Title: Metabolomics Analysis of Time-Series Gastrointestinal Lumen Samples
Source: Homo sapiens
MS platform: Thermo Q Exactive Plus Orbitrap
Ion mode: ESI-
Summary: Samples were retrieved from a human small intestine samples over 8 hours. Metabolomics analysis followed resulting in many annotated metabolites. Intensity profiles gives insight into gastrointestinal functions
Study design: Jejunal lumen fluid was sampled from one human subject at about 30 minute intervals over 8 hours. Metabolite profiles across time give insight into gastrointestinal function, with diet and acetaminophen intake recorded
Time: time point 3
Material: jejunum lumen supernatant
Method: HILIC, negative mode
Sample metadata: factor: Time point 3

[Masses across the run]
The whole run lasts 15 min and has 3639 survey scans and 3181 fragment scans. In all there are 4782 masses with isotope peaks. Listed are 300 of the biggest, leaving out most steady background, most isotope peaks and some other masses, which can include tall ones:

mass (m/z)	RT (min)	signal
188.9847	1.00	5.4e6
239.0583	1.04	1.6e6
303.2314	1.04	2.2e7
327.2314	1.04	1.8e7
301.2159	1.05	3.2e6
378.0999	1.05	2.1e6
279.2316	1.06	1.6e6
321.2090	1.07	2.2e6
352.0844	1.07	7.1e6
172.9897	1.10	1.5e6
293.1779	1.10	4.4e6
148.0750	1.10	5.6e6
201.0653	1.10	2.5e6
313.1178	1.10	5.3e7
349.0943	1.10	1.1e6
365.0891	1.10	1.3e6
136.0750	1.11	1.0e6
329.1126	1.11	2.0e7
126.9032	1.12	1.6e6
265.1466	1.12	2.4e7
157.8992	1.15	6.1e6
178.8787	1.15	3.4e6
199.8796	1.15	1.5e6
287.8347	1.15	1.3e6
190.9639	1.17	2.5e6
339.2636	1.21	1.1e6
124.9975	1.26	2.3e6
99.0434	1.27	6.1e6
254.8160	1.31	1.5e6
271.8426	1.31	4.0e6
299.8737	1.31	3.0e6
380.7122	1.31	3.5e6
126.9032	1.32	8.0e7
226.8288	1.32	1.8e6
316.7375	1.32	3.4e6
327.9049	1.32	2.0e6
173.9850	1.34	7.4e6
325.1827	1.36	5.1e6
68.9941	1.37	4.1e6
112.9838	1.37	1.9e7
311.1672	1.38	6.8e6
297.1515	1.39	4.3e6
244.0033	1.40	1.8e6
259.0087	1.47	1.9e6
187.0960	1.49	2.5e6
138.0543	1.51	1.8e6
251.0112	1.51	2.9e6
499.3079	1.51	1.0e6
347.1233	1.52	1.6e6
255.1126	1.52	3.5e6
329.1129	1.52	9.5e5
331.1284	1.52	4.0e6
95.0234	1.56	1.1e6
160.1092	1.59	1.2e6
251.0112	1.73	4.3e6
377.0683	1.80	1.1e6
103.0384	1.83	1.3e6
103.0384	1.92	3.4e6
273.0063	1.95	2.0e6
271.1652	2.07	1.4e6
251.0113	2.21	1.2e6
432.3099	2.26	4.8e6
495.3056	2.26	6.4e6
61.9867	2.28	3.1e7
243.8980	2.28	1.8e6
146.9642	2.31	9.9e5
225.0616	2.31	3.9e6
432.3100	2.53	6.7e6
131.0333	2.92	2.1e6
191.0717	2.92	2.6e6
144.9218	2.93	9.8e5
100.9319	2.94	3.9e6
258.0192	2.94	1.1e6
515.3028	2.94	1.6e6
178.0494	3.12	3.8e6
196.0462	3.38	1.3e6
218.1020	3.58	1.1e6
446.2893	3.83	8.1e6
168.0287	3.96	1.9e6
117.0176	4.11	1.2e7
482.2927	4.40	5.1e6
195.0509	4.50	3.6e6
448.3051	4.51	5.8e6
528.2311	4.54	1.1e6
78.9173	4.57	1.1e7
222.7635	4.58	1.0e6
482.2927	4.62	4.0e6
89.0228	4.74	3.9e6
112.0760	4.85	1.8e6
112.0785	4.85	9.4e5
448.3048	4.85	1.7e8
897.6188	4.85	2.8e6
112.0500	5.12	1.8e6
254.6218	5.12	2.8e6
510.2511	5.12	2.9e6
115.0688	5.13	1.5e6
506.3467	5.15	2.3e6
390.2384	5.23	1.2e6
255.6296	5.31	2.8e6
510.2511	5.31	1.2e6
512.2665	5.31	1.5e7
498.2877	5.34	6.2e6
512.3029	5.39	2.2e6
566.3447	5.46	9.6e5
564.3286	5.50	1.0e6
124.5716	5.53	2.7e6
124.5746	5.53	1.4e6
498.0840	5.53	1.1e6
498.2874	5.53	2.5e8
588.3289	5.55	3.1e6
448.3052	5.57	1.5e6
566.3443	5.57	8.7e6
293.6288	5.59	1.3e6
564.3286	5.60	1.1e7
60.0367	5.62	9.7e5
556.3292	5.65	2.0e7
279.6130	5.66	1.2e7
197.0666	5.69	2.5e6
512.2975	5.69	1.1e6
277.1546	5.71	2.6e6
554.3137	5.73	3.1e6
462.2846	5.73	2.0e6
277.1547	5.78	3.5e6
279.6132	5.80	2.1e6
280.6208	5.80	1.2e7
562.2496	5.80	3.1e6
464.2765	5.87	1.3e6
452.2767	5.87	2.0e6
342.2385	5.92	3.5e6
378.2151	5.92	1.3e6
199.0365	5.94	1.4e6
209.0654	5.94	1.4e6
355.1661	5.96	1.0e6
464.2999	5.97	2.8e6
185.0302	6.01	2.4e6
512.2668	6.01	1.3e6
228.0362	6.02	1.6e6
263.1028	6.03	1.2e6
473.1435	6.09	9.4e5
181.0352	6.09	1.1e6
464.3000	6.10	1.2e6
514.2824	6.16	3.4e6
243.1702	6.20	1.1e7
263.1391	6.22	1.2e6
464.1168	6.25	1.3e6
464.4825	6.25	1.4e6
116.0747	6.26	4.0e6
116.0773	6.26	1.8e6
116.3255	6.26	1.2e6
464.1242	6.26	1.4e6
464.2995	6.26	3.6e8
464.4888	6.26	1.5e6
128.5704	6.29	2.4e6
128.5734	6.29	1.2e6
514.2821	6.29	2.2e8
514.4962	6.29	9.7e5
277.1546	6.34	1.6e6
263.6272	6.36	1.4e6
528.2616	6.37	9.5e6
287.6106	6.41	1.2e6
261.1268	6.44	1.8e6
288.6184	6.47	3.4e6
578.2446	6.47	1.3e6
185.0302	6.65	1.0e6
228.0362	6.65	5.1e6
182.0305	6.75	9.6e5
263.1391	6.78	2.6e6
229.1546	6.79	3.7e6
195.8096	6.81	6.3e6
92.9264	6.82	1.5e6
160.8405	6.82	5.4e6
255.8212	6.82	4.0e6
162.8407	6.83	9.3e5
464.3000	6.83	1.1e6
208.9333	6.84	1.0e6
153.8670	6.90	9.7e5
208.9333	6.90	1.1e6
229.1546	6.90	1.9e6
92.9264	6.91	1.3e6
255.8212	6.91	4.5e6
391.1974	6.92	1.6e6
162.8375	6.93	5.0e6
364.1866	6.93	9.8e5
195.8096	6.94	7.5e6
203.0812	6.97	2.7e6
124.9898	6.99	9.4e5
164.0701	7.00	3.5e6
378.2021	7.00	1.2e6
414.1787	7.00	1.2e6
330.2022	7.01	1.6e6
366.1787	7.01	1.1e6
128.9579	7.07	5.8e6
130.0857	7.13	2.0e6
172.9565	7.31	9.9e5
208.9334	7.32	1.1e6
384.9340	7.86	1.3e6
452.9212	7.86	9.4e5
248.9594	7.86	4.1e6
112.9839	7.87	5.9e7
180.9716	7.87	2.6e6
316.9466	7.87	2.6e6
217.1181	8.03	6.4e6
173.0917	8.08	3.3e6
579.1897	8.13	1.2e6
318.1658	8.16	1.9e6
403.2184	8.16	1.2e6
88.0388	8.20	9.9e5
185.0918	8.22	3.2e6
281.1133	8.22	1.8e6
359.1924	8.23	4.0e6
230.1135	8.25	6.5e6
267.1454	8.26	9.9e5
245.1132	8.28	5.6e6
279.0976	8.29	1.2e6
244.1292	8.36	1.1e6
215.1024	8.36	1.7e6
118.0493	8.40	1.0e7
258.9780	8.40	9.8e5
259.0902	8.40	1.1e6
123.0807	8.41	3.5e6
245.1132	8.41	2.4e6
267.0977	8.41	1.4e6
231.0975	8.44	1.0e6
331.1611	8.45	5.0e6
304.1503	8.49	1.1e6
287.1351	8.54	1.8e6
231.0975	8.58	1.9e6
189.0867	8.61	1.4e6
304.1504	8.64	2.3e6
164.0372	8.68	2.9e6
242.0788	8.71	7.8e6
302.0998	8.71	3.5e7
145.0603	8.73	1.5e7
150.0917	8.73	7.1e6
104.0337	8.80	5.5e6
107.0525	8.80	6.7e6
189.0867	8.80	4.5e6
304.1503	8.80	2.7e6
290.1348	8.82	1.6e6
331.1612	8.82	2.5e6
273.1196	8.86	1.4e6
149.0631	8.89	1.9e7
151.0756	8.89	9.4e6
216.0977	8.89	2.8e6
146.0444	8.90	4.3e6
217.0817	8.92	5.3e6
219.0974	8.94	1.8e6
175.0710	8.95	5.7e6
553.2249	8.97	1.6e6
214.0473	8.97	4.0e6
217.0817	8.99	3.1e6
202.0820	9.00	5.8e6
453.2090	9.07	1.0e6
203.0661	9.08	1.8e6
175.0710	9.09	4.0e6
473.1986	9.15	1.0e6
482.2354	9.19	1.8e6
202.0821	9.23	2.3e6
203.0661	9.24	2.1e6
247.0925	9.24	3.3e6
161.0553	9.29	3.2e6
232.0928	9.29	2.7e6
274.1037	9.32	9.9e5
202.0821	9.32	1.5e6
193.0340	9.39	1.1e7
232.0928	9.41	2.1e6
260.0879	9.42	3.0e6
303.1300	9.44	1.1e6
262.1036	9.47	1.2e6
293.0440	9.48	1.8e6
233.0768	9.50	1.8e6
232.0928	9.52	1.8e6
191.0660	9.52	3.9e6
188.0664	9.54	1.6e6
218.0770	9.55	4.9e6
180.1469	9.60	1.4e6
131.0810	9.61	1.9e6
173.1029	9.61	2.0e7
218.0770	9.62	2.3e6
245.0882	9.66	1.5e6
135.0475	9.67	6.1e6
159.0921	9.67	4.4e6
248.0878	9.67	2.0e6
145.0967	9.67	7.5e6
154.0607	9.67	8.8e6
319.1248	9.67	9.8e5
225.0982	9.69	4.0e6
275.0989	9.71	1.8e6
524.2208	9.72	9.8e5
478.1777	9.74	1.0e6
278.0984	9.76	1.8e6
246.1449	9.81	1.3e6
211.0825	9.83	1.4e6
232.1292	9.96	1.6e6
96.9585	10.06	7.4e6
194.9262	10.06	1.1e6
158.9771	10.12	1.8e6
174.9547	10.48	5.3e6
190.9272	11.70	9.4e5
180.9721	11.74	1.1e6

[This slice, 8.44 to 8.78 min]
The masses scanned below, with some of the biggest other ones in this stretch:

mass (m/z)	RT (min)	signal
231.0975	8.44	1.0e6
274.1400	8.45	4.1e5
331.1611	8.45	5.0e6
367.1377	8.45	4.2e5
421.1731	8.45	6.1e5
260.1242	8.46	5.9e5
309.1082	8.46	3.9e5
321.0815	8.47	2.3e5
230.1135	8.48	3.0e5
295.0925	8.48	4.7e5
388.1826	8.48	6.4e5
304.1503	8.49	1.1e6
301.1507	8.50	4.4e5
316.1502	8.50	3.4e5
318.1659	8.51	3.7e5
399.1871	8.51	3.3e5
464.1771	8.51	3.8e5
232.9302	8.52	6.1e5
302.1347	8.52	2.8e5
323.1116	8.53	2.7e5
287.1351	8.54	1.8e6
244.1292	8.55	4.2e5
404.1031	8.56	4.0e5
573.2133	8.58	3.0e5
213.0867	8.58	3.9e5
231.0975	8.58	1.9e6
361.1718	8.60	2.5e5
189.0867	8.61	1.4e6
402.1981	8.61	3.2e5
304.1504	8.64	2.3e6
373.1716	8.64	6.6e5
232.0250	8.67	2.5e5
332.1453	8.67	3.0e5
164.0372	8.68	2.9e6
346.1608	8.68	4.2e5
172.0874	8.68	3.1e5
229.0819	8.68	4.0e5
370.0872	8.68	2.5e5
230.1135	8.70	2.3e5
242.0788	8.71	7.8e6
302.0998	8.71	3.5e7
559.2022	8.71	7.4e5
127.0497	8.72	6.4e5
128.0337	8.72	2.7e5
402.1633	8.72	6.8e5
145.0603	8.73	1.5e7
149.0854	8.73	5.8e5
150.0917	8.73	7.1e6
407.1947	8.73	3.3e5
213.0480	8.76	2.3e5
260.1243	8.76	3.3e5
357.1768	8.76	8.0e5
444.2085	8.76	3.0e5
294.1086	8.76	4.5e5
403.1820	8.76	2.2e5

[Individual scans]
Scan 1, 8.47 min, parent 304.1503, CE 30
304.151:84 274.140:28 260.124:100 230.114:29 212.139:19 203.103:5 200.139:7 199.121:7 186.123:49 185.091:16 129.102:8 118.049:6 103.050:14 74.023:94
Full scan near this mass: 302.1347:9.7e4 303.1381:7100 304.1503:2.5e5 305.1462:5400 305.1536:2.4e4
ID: The ion is C12H22N3O6-.
Annotated peaks:
- 74.023 = C2H4NO2-
- 103.050 = C3H7N2O2-
- 118.049 = C4H8NO3- (C8H14N2O3 lost)
- 129.102 = C6H13N2O- (C6H9NO5 lost)
- 185.091 = C8H13N2O3- (C4H9NO3 lost)
- 186.123 = C8H16N3O2- (C4H6O4 lost)
- 200.139 = C9H18N3O2- (C3H4O4 lost)
- 203.103 = C8H15N2O4- (C4H7NO2 lost)
- 212.139 = C10H18N3O2- (C2H4O4 lost)
- 274.140 = C11H20N3O5- (CH2O lost)
- 304.151 = precursor

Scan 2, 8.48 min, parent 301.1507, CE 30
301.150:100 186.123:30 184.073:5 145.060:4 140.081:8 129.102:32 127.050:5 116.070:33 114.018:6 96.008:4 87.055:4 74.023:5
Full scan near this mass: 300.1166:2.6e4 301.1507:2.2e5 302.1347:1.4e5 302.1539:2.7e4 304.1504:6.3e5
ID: The ion is C12H21N4O5-. Likely class: Polypeptides.
Annotated peaks:
- 74.023 = C2H4NO2-
- 87.055 = C3H7N2O-
- 96.008 = C4H2NO2-
- 114.018 = C4H4NO3- (C8H17N3O2 lost)
- 116.070 = C5H10NO2- (C7H11N3O3 lost)
- 127.050 = C5H7N2O2- (C7H14N2O3 lost)
- 129.102 = C6H13N2O- (C6H8N2O4 lost)
- 140.081 = C6H10N3O- (C6H11NO4 lost)
- 145.060 = C5H9N2O3- (C7H12N2O2 lost)
- 186.123 = C8H16N3O2- (C4H5NO3 lost)
- 301.150 = precursor

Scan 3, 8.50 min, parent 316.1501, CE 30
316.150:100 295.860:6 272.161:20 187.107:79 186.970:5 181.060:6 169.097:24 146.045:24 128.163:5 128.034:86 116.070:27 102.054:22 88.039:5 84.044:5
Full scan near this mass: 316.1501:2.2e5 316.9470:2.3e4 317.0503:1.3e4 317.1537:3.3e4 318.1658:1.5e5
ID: The ion is C13H22N3O6-. Likely class: Polypeptides.
Annotated peaks:
- 84.044 = C4H6NO-
- 88.039 = C3H6NO2-
- 102.054 = C4H8NO2-
- 116.070 = C5H10NO2-
- 128.034 = C5H6NO3- (C8H16N2O3 lost)
- 146.045 = C5H8NO4- (C8H14N2O2 lost)
- 169.097 = C8H13N2O2- (C5H9NO4 lost)
- 181.060 = C8H9N2O3- (C5H13NO3 lost)
- 187.107 = C8H15N2O3- (C5H7NO3 lost)
- 316.150 = precursor

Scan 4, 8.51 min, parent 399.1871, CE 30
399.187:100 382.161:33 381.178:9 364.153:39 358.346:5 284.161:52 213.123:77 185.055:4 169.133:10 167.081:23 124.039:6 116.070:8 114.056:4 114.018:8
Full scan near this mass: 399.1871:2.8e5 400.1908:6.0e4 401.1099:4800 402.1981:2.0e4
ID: Tentative composition C17H27N4O7-.
Annotated peaks:
- 114.018 = C4H4NO3-
- 116.070 = C5H10NO2-
- 124.039 = C6H6NO2-
- 167.081 = C8H11N2O2-
- 169.133 = C9H17N2O-
- 185.055 = C7H9N2O4-
- 213.123 = C10H17N2O3- (C7H10N2O4 lost)
- 399.187 = precursor

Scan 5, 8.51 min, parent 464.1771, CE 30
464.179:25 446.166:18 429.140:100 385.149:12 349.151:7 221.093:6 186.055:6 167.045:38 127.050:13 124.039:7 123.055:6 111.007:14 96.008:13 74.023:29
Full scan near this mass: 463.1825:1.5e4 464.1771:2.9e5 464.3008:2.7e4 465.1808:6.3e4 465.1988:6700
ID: Likely formula C20H27N5O8 ([M-H]-, ion C20H26N5O8-). Likely class: Polypeptides.
Annotated peaks:
- 74.023 = C2H4NO2-
- 96.008 = C4H2NO2-
- 111.007 = C5H3O3-
- 123.055 = C6H7N2O-
- 124.039 = C6H6NO2-
- 127.050 = C5H7N2O2-
- 167.045 = C7H7N2O3-
- 186.055 = C11H8NO2-
- 385.149 = C19H21N4O5- (CH5NO3 lost)
- 429.140 = C20H21N4O7- (H2O + NH3 lost)
- 446.166 = C20H24N5O7- (H2O lost)
- 464.179 = precursor

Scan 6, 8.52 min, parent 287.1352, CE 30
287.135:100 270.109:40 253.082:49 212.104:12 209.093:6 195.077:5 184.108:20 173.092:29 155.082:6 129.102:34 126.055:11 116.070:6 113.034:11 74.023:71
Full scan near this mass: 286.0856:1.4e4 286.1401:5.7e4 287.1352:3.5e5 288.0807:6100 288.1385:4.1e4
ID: The ion is C11H19N4O5-. Possibly formed in the source.
Annotated peaks:
- 74.023 = C2H4NO2-
- 113.034 = C4H5N2O2- (C7H14N2O3 lost)
- 116.070 = C5H10NO2- (C6H9N3O3 lost)
- 126.055 = C6H8NO2- (C5H11N3O3 lost)
- 129.102 = C6H13N2O- (C5H6N2O4 lost)
- 155.082 = C7H11N2O2- (C4H8N2O3 lost)
- 173.092 = C7H13N2O3- (C4H6N2O2 lost)
- 184.108 = C8H14N3O2- (C3H5NO3 lost)
- 195.077 = C9H11N2O3- (C2H8N2O2 lost)
- 209.093 = C10H13N2O3- (CH6N2O2 lost)
- 270.109 = C11H16N3O5- (NH3 lost)
- 287.135 = precursor

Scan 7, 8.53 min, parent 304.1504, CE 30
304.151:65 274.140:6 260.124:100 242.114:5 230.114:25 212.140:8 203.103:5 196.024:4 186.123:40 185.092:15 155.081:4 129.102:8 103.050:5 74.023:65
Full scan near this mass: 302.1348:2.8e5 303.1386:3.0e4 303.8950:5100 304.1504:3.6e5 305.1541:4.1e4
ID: The ion is C12H22N3O6-.
Annotated peaks:
- 74.023 = C2H4NO2-
- 103.050 = C3H7N2O2-
- 129.102 = C6H13N2O- (C6H9NO5 lost)
- 155.081 = C7H11N2O2- (C5H11NO4 lost)
- 185.092 = C8H13N2O3- (C4H9NO3 lost)
- 186.123 = C8H16N3O2- (C4H6O4 lost)
- 203.103 = C8H15N2O4- (C4H7NO2 lost)
- 212.140 = C10H18N3O2- (C2H4O4 lost)
- 274.140 = C11H20N3O5- (CH2O lost)
- 304.151 = precursor

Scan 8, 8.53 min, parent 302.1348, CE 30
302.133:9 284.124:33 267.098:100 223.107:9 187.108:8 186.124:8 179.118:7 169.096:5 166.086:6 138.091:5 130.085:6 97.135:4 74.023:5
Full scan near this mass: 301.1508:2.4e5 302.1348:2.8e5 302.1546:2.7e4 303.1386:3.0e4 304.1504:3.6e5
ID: Likely formula C12H21N3O6 ([M-H]-, ion C12H20N3O6-).
Chance of each structure for C12H21N3O6 [M-H]-:
- 0.16 Asp-Leu-Gly, CC(C)CC(NC(=O)C(N)CC(=O)O)C(=O)NCC(=O)O
- 0.07 Asp-Ile-Gly, CCC(C)C(NC(=O)C(N)CC(=O)O)C(=O)NCC(=O)O
- 0.77 none of these
Annotated peaks:
- 74.023 = C2H4NO2-
- 130.085 = C6H12NO2- (C6H8N2O4 lost)
- 138.091 = C8H12NO- (C4H8N2O5 lost)
- 166.086 = C9H12NO2- (C3H8N2O4 lost)
- 169.096 = C8H13N2O2- (C4H7NO4 lost)
- 179.118 = C10H15N2O- (C2H5NO5 lost)
- 187.108 = C8H15N2O3- (C4H5NO3 lost)
- 223.107 = C11H15N2O3- (CH5NO3 lost)
- 267.098 = C12H15N2O5- (H2O + NH3 lost)
- 284.124 = C12H18N3O5- (H2O lost)
- 302.133 = precursor

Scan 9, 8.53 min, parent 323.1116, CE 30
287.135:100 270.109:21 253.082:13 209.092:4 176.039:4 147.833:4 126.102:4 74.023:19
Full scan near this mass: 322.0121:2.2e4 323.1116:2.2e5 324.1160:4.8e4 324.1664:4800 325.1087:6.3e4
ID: Likely formula C11H20N4O5 ([M+Cl]-, ion C11H20ClN4O5-). Another ion of the same compound would help confirm this.
Annotated peaks:
- 74.023 = C2H4NO2-
- 126.102 = C6H12N3- (C5H8ClNO5 lost)
- 287.135 = C11H19N4O5- (HCl lost)

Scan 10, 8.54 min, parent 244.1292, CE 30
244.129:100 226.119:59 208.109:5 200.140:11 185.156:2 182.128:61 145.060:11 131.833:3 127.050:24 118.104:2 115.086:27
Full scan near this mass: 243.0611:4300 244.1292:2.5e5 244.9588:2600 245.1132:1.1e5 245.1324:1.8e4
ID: The ion is C10H18N3O4-. Likely class: Carboxylic acids and derivatives.
Annotated peaks:
- 115.086 = C5H11N2O- (C5H7NO3 lost)
- 127.050 = C5H7N2O2- (C5H11NO2 lost)
- 145.060 = C5H9N2O3- (C5H9NO lost)
- 182.128 = C9H16N3O- (CH2O3 lost)
- 200.140 = C9H18N3O2- (CO2 lost)
- 208.109 = C10H14N3O2- (2 H2O lost)
- 226.119 = C10H16N3O3- (H2O lost)
- 244.129 = precursor

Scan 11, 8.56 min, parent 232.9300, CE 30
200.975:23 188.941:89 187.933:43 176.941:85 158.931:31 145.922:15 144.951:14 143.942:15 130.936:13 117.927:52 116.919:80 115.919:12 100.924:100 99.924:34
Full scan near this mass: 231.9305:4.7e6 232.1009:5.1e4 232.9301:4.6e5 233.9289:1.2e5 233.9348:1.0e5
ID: Likely inorganic or metal-containing ion.

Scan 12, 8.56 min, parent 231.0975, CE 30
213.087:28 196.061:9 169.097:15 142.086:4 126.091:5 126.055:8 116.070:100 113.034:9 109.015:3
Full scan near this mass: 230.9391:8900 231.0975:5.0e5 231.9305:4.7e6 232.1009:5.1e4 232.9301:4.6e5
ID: The ion is C9H15N2O5-. Likely class: Carboxylic acids and derivatives.
Annotated peaks:
- 113.034 = C4H5N2O2- (C5H10O3 lost)
- 116.070 = C5H10NO2- (C4H5NO3 lost)
- 126.055 = C6H8NO2- (C3H7NO3 lost)
- 126.091 = C7H12NO- (C2H3NO4 lost)
- 169.097 = C8H13N2O2- (CH2O3 lost)
- 196.061 = C9H10NO4- (H2O + NH3 lost)
- 213.087 = C9H13N2O4- (H2O lost)

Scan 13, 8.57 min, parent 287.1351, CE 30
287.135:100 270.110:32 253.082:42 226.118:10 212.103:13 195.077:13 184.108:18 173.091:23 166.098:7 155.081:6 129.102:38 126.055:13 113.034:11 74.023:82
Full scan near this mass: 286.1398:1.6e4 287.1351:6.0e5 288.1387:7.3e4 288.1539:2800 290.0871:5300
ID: Elutes with scan 9, and together they fit one molecule, C11H20N4O5, as [M+Cl]- there and [M-H]- here. So this ion is probably C11H19N4O5-.
Annotated peaks:
- 74.023 = C2H4NO2-
- 113.034 = C4H5N2O2- (C7H14N2O3 lost)
- 126.055 = C6H8NO2- (C5H11N3O3 lost)
- 129.102 = C6H13N2O- (C5H6N2O4 lost)
- 155.081 = C7H11N2O2- (C4H8N2O3 lost)
- 173.091 = C7H13N2O3- (C4H6N2O2 lost)
- 184.108 = C8H14N3O2- (C3H5NO3 lost)
- 195.077 = C9H11N2O3- (C2H8N2O2 lost)
- 226.118 = C10H16N3O3- (CH3NO2 lost)
- 287.135 = precursor

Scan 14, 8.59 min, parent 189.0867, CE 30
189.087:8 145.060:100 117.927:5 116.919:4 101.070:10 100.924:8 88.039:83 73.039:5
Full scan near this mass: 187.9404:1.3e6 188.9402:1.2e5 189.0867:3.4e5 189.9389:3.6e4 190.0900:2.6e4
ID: Tentatively H-thr-ala-oh, CC(NC(=O)C(N)C(C)O)C(=O)O or a related isomer (C7H14N2O4, [M-H]-). Likely class: Carboxylic acids and derivatives.
Annotated peaks:
- 73.039 = C2H5N2O- (C5H8O3 lost)
- 88.039 = C3H6NO2- (C4H7NO2 lost)
- 101.070 = C4H9N2O- (C3H4O3 lost)
- 145.060 = C5H9N2O3- (C2H4O lost)
- 189.087 = precursor

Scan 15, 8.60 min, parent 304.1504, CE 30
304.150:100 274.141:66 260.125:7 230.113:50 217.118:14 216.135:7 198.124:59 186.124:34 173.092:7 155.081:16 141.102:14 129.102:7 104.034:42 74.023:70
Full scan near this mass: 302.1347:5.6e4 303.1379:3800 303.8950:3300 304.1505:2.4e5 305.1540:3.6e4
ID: The ion is C12H22N3O6-. Likely class: Polypeptides.
Annotated peaks:
- 74.023 = C2H4NO2-
- 104.034 = C3H6NO3-
- 129.102 = C6H13N2O- (C6H9NO5 lost)
- 141.102 = C7H13N2O- (C5H9NO5 lost)
- 155.081 = C7H11N2O2- (C5H11NO4 lost)
- 173.092 = C7H13N2O3- (C5H9NO3 lost)
- 198.124 = C9H16N3O2- (C3H6O4 lost)
- 217.118 = C9H17N2O4- (C3H5NO2 lost)
- 304.150 = precursor

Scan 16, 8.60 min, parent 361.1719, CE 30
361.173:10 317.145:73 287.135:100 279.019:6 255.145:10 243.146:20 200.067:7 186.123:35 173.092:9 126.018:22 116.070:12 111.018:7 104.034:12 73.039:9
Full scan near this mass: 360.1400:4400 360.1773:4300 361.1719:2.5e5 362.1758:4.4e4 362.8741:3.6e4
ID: Likely formula C12H22N4O5 ([M+CH3COO]-, ion C14H25N4O7-). Another ion of the same compound would help confirm this.
Annotated peaks:
- 73.039 = C2H5N2O-
- 104.034 = C3H6NO3-
- 111.018 = C4H3N2O2-
- 116.070 = C5H10NO2-
- 126.018 = C5H4NO3-
- 173.092 = C7H13N2O3- (C7H12N2O4 lost)
- 186.123 = C8H16N3O2- (C6H9NO5 lost)
- 200.067 = C7H10N3O4- (C7H15NO3 lost)
- 317.145 = C12H21N4O6- (C2H4O lost)
- 361.173 = precursor

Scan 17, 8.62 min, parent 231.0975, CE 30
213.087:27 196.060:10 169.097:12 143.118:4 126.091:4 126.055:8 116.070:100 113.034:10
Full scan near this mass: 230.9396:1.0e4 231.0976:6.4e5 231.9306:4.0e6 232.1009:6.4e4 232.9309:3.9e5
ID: The ion is C9H15N2O5-. Likely class: Carboxylic acids and derivatives.
Annotated peaks:
- 113.034 = C4H5N2O2- (C5H10O3 lost)
- 116.070 = C5H10NO2- (C4H5NO3 lost)
- 126.055 = C6H8NO2- (C3H7NO3 lost)
- 126.091 = C7H12NO- (C2H3NO4 lost)
- 169.097 = C8H13N2O2- (CH2O3 lost)
- 196.060 = C9H10NO4- (H2O + NH3 lost)
- 213.087 = C9H13N2O4- (H2O lost)

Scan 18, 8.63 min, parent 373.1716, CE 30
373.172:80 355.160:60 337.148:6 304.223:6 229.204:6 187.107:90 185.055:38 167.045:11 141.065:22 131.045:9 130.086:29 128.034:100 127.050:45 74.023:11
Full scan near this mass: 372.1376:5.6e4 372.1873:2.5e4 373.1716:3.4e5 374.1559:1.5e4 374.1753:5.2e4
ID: Tentative composition C15H25N4O7-.
Annotated peaks:
- 74.023 = C2H4NO2-
- 127.050 = C5H7N2O2-
- 128.034 = C5H6NO3-
- 130.086 = C6H12NO2-
- 131.045 = C4H7N2O3-
- 141.065 = C6H9N2O2-
- 167.045 = C7H7N2O3-
- 185.055 = C7H9N2O4- (C8H16N2O3 lost)
- 187.107 = C8H15N2O3- (C7H10N2O4 lost)
- 337.148 = C15H21N4O5- (2 H2O lost)
- 355.160 = C15H23N4O6- (H2O lost)
- 373.172 = precursor

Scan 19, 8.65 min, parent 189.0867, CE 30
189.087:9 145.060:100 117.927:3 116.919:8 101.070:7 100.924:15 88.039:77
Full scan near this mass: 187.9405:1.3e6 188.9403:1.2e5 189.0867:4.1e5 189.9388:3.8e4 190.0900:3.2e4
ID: Tentatively H-thr-ala-oh, CC(NC(=O)C(N)C(C)O)C(=O)O or a related isomer (C7H14N2O4, [M-H]-). Likely class: Carboxylic acids and derivatives.
Annotated peaks:
- 88.039 = C3H6NO2- (C4H7NO2 lost)
- 101.070 = C4H9N2O- (C3H4O3 lost)
- 145.060 = C5H9N2O3- (C2H4O lost)
- 189.087 = precursor

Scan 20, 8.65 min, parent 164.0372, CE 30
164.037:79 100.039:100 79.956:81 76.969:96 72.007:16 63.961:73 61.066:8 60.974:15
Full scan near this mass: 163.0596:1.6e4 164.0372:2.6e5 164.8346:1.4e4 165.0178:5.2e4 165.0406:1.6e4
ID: Neutral formula C5H11NO3S ([M-H]-); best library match Methionine sulfoxide, SMILES CS(=O)CCC(N)C(=O)O. Belongs to Organic acids and derivatives / Carboxylic acids and derivatives.
Annotated peaks:
- 60.974 = CHOS- (C4H9NO2 lost)
- 72.007 = C2H2NO2- (C3H8OS lost)
- 76.969 = CHO2S- (C4H9NO lost)
- 100.039 = C4H6NO2- (*CCC(N)C(=O)O)
- 164.037 = precursor

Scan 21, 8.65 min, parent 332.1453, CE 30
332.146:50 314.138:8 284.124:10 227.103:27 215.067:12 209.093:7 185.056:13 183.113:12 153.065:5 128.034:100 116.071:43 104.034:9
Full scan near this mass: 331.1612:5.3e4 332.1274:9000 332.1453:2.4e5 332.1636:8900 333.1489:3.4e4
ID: Likely formula C13H23N3O7 ([M-H]-, ion C13H22N3O7-).
Chance of each structure for C13H23N3O7 [M-H]-:
- 0.37 Ser-Glu-Val, CC(C)C(NC(=O)C(CCC(=O)O)NC(=O)C(N)CO)C(=O)O
- 0.04 Val-Glu-Ser, CC(C)C(N)C(=O)NC(CCC(=O)O)C(=O)NC(CO)C(=O)O
- 0.59 none of these
Annotated peaks:
- 104.034 = C3H6NO3-
- 116.071 = C5H10NO2-
- 128.034 = C5H6NO3-
- 153.065 = C7H9N2O2- (C6H13NO5 lost)
- 183.113 = C9H15N2O2- (C4H7NO5 lost)
- 185.056 = C7H9N2O4- (C6H13NO3 lost)
- 215.067 = C11H9N3O2-•
- 227.103 = C10H15N2O4- (C3H7NO3 lost)
- 284.124 = C12H18N3O5- (CH4O2 lost)
- 332.146 = precursor

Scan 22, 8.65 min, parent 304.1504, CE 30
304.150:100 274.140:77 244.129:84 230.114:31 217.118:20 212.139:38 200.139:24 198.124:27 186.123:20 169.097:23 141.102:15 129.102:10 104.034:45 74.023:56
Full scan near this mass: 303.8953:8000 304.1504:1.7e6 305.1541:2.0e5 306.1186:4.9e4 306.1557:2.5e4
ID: The ion is C12H22N3O6-. Likely class: Polypeptides.
Annotated peaks:
- 74.023 = C2H4NO2-
- 104.034 = C3H6NO3-
- 129.102 = C6H13N2O- (C6H9NO5 lost)
- 141.102 = C7H13N2O- (C5H9NO5 lost)
- 169.097 = C8H13N2O2- (C4H9NO4 lost)
- 186.123 = C8H16N3O2- (C4H6O4 lost)
- 198.124 = C9H16N3O2- (C3H6O4 lost)
- 200.139 = C9H18N3O2- (C3H4O4 lost)
- 212.139 = C10H18N3O2- (C2H4O4 lost)
- 217.118 = C9H17N2O4- (C3H5NO2 lost)
- 274.140 = C11H20N3O5- (CH2O lost)
- 304.150 = precursor

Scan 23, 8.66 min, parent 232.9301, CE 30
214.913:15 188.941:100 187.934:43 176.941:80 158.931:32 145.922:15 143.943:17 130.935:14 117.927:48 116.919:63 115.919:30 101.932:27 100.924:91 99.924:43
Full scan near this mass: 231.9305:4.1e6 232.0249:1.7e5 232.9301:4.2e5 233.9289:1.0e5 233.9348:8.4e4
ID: Likely inorganic or metal-containing ion.

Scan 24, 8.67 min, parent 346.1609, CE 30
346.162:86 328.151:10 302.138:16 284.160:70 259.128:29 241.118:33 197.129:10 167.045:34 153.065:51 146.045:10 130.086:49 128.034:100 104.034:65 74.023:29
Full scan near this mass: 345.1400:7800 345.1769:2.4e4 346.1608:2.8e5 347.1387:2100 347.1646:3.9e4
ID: No annotation.

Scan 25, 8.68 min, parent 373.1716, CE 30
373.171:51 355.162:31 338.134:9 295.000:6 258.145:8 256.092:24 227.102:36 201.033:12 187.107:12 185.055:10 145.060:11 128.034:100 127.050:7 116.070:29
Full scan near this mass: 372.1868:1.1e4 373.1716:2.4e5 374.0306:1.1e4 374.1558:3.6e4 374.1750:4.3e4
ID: Tentatively Gln-Glu-Val, CC(C)C(NC(=O)C(CCC(=O)O)NC(=O)C(N)CCC(N)=O)C(=O)O or a related isomer (C15H26N4O7, [M-H]-).
Chance of each structure for C15H26N4O7 [M-H]-:
- 0.42 Gln-Glu-Val, CC(C)C(NC(=O)C(CCC(=O)O)NC(=O)C(N)CCC(N)=O)C(=O)O
- 0.58 none of these
Annotated peaks:
- 116.070 = C5H10NO2-
- 127.050 = C5H7N2O2-
- 128.034 = C5H6NO3-
- 145.060 = C5H9N2O3-
- 185.055 = C7H9N2O4- (C8H16N2O3 lost)
- 187.107 = C8H15N2O3- (C7H10N2O4 lost)
- 227.102 = C10H15N2O4- (C5H10N2O3 lost)
- 338.134 = C15H20N3O6- (H2O + NH3 lost)
- 373.171 = precursor

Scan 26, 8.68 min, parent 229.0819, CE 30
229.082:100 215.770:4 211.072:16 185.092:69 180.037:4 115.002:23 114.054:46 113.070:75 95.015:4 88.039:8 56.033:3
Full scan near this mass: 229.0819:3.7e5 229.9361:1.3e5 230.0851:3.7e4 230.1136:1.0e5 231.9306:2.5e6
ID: Likely H-Pro-Asp-OH, O=C(O)CC(NC(=O)C1CCCN1)C(=O)O or a close isomer (C9H14N2O5, [M-H]-).
Annotated peaks:
- 88.039 = C3H6NO2- (C6H7NO3 lost)
- 113.070 = C5H9N2O- (C4H4O4 lost)
- 114.054 = C5H8NO2- (C4H5NO3 lost)
- 115.002 = C4H3O4- (C5H10N2O lost)
- 185.092 = C8H13N2O3- (CO2 lost)
- 229.082 = precursor

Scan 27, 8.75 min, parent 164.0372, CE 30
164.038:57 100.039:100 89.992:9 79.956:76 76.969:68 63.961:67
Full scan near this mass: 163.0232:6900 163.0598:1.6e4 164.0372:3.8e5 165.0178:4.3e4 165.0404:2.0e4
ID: [M-H]- of C5H11NO3S: Methionine sulfoxide, C[S+]([O-])CCC(N)C(=O)O. Likely class: Carboxylic acids and derivatives.
Chance of each structure for C5H11NO3S [M-H]-:
- 0.96 Methionine sulfoxide, C[S+]([O-])CCC(N)C(=O)O
- 0.04 none of these
Annotated peaks:
- 76.969 = CHO2S- (C4H9NO lost)
- 100.039 = C4H6NO2- (*CCC(N)C(=O)O)
- 164.038 = precursor

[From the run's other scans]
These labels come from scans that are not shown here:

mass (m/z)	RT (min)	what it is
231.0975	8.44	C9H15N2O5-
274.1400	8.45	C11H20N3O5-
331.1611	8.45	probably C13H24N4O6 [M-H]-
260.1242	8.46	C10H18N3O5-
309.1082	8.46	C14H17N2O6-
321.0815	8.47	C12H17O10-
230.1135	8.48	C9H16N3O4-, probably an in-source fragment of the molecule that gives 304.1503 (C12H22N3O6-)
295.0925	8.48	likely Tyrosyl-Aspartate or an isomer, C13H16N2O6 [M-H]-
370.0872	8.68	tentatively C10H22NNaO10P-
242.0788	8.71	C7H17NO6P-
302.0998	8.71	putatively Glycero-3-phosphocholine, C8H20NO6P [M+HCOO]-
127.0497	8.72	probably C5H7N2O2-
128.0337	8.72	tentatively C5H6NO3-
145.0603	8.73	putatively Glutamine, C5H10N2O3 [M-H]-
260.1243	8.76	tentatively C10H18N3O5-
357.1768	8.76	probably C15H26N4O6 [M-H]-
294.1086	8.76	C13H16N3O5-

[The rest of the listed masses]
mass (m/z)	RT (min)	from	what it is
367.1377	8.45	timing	probably [M+Cl]- of the molecule that gives 331.1611 (C13H24N4O6)
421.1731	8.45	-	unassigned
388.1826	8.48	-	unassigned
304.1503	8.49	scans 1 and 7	C12H22N3O6-
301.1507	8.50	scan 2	C12H21N4O5-
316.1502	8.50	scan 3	C13H22N3O6-
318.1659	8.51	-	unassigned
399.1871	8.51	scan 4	tentatively C17H27N4O7-
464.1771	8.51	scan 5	probably C20H27N5O8 [M-H]-
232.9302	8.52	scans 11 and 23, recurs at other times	probably an inorganic or metal-containing ion (perhaps background, or a peak's tail)
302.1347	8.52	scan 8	probably C12H21N3O6 [M-H]-
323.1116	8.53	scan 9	probably C11H20N4O5 [M+Cl]-
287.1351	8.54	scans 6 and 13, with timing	probably [M-H]- of the molecule that gives 323.1116 (C11H20N4O5)
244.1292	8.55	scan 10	C10H18N3O4-
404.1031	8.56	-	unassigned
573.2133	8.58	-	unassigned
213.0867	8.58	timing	probably an in-source fragment of the molecule that gives 231.0975 (C9H15N2O5-)
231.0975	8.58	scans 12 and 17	C9H15N2O5-
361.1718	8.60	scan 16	probably C12H22N4O5 [M+CH3COO]-
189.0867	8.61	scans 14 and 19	tentatively H-thr-ala-oh or an isomer, C7H14N2O4 [M-H]-
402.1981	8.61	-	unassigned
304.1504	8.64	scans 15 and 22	C12H22N3O6-
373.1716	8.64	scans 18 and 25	tentatively Gln-Glu-Val or an isomer, C15H26N4O7 [M-H]-
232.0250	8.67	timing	probably [M-H+HCOONa]- of the molecule that gives 164.0372 (putatively Methionine sulfoxide)
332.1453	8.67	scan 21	probably C13H23N3O7 [M-H]-
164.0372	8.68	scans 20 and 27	putatively Methionine sulfoxide, C5H11NO3S [M-H]-
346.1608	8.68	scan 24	unassigned
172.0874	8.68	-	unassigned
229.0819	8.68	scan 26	likely H-Pro-Asp-OH or an isomer, C9H14N2O5 [M-H]-
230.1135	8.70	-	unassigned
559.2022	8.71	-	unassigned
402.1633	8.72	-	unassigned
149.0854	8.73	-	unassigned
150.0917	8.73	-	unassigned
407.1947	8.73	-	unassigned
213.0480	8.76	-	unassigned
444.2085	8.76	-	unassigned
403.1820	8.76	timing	probably [M+HCOO]- of the molecule that gives 357.1768 (C15H26N4O6)

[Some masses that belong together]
- At 8.45 min, 2 masses probably come from one molecule, C13H24N4O6: 331.1611 [M-H]- and 367.1377 [M+Cl]-.
- At 8.53 min, 2 masses probably come from one molecule, C11H20N4O5: 323.1116 [M+Cl]- and 287.1351 [M-H]-.
- At 8.68 min, 2 masses probably come from one molecule, putatively Methionine sulfoxide (C5H11NO3S): 164.0372 [M-H]- and 232.0250 [M-H+HCOONa]-.
- At 8.76 min, 2 masses probably come from one molecule, C15H26N4O6: 357.1768 [M-H]- and 403.1820 [M+HCOO]-.